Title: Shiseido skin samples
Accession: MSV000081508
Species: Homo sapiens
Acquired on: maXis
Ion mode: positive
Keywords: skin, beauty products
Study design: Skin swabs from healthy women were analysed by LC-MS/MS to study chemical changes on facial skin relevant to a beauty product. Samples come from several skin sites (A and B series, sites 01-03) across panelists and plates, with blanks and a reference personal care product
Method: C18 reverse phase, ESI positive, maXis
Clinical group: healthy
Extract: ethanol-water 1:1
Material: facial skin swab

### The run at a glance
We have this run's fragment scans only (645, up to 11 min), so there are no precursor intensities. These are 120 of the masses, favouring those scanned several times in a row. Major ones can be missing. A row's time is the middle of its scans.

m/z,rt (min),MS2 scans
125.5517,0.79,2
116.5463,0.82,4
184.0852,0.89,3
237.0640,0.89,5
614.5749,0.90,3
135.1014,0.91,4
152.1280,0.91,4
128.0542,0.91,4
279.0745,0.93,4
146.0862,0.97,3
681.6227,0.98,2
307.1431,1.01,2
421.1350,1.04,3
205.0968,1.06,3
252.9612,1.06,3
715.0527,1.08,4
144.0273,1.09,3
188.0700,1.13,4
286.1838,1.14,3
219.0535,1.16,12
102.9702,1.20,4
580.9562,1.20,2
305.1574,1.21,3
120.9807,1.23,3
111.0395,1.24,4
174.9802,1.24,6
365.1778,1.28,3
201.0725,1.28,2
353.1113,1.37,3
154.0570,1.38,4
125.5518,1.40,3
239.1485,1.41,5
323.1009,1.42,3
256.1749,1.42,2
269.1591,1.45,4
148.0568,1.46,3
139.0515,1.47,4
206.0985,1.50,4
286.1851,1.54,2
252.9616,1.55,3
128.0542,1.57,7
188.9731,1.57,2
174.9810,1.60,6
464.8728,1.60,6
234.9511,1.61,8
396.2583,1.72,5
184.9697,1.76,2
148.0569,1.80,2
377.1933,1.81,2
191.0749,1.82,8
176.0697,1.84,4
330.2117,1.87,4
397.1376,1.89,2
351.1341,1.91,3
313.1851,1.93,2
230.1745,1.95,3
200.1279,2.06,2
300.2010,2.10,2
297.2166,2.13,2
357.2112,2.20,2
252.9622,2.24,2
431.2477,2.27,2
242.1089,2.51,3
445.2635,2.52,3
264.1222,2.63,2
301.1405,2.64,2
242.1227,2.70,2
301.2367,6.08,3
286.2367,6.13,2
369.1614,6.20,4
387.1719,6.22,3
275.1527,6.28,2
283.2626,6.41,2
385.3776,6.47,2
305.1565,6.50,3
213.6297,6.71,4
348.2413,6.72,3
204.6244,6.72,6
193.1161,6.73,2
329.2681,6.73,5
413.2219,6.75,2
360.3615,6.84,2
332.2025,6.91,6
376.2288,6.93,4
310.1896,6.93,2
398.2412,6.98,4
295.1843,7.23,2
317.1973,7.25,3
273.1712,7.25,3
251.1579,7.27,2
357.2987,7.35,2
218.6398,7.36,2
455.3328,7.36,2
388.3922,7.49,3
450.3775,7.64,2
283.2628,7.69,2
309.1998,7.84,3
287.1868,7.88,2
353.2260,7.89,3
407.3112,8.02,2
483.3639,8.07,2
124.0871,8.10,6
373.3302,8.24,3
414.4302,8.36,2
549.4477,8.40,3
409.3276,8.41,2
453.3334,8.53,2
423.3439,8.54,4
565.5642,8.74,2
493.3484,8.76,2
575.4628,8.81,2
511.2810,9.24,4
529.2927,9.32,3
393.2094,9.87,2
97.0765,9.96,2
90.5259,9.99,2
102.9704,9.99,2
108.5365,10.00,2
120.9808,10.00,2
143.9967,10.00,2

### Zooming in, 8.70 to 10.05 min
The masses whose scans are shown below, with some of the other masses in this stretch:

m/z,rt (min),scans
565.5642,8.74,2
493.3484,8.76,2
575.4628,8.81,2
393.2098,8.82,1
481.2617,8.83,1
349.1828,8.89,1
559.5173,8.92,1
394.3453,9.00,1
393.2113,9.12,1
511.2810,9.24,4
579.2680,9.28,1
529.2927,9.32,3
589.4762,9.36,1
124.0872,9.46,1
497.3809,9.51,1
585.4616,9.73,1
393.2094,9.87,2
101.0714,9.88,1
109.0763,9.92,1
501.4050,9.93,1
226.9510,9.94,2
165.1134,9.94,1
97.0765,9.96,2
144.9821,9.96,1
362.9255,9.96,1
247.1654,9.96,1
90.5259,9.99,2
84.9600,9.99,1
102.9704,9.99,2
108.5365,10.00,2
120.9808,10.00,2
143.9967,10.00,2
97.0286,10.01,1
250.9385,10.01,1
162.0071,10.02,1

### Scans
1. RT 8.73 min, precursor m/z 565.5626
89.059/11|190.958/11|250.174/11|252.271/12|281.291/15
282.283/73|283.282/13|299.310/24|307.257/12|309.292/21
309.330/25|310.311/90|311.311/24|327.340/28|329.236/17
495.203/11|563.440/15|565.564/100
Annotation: Tentatively N-[2-(hexadecanoylamino)ethyl]octadecanamide, CCCCCCCCCCCCCCCCCC(=O)NCCNC(=O)CCCCCCCCCCCCCCC or a related isomer (C36H72N2O2, [M+H]+). A better scan would help confirm this. Estimated probability 0.69.
Peak formulas, by exact mass: m/z 565.564 C36H73N2O2+ (precursor); m/z 327.340 C20H43N2O+; m/z 310.311 C20H40NO+; m/z 309.330 C20H41N2+; m/z 309.292 C19H37N2O+; m/z 282.283 C18H36NO+; m/z 252.271 C17H34N+

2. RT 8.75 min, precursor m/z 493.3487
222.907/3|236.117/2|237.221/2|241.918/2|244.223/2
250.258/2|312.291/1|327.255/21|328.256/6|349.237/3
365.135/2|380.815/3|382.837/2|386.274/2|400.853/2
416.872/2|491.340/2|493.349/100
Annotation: Tentative composition C27H50NaO6+.
Peak formulas, by exact mass: m/z 493.349 C27H50NaO6+ (precursor); m/z 349.237 C19H34NaO4+; m/z 327.255 C19H35O4+

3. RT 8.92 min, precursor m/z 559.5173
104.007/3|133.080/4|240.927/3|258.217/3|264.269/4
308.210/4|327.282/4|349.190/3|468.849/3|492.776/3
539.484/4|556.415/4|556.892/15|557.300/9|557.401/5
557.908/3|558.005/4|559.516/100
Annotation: Ion formula C34H68N2NaO2+; adduct and structure open. This ion alone may not settle the call.

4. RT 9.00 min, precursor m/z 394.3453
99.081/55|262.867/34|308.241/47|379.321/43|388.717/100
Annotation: Tentative composition C28H44N+. A better scan would help confirm this.

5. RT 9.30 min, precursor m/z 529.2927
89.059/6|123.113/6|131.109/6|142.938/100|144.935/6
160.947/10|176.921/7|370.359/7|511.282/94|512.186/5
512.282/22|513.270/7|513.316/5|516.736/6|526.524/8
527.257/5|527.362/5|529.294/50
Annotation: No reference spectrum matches. Formula: undetermined. Neutral losses: H2O to 511.282. Low-mass fragments fit 131.109 C7H15O2+, 89.059 C4H9O2+.

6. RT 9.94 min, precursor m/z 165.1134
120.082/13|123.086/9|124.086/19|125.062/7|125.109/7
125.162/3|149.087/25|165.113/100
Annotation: Ion formula C8H13N4+; adduct and structure open. A better scan would help confirm this.

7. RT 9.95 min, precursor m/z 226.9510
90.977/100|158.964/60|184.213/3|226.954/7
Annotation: Likely salt cluster ion. A better scan would help confirm this. Estimated probability 0.95.

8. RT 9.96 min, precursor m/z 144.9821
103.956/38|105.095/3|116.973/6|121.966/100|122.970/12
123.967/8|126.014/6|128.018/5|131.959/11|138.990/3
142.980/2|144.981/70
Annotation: Likely inorganic or metal-containing ion. Estimated probability 0.80.

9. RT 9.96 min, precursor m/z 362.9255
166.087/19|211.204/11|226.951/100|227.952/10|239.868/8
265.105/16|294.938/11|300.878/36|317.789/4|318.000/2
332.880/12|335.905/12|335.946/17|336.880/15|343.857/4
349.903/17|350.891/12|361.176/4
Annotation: Likely salt cluster ion. A better scan would help confirm this. Estimated probability 0.78.

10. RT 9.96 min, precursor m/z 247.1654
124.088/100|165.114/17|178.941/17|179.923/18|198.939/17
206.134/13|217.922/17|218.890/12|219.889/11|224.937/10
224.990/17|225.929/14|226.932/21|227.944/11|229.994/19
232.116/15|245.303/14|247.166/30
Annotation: Tentative composition C12H19N6+. A better scan would help confirm this. Much of the strong signal is not assigned to this ion.

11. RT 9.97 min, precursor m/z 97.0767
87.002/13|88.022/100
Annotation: Tentative composition C5H9N2+. May be an in-source fragment. Much of the strong signal is not assigned to this ion.

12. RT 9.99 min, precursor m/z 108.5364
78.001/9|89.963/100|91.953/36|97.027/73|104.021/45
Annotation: Likely inorganic or metal-containing ion. A better scan would help confirm this. Estimated probability 0.78.

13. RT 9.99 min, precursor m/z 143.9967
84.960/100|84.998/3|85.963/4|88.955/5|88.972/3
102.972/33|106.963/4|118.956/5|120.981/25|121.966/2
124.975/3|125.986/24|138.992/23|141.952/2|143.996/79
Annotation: Likely inorganic or metal-containing ion. Estimated probability 0.80.

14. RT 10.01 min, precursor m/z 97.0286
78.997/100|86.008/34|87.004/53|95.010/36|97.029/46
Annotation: Tentative composition C5H5O2+. A better scan would help confirm this.

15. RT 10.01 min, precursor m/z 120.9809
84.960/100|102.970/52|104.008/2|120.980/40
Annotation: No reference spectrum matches. Formula: undetermined. Neutral losses: H2O to 102.970, 2 H2O to 84.960.

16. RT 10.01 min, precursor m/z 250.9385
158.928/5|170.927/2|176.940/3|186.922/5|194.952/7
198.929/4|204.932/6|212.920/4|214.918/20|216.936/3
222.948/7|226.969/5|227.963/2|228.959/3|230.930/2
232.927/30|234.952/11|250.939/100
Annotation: Likely inorganic or metal-containing ion. Estimated probability 0.80.

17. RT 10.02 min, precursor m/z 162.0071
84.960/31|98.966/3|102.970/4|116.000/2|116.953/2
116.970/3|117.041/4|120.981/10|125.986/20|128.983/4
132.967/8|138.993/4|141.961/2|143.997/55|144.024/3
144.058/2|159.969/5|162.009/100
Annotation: Likely inorganic or metal-containing ion. Estimated probability 0.80.

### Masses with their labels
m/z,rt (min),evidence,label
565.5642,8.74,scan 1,"tentatively N-[2-(hexadecanoylamino)ethyl]octadecanamide or an isomer, C36H72N2O2 [M+H]+, usually a lab contaminant"
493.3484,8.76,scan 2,tentatively C27H50NaO6+
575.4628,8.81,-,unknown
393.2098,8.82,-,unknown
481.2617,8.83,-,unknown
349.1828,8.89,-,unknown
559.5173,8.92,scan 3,probably C34H68N2NaO2+
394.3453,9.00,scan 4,tentatively C28H44N+
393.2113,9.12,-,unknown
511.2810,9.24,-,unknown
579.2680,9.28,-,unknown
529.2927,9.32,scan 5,unknown
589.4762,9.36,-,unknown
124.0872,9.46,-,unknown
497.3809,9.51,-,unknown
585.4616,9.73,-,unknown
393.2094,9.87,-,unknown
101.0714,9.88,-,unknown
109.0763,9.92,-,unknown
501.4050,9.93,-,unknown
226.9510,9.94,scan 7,probably a salt cluster ion
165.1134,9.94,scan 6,probably C8H13N4+
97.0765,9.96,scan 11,tentatively C5H9N2+ (the spectrum may be mixed)
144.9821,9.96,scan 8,probably an inorganic or metal-containing ion
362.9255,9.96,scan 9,probably a salt cluster ion
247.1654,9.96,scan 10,tentatively C12H19N6+ (the spectrum may be mixed)
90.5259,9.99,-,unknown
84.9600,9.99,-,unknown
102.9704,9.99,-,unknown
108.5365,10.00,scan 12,probably an inorganic or metal-containing ion
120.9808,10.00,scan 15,unknown
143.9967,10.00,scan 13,probably an inorganic or metal-containing ion
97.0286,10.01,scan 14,tentatively C5H5O2+
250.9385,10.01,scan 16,probably an inorganic or metal-containing ion
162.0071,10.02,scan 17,probably an inorganic or metal-containing ion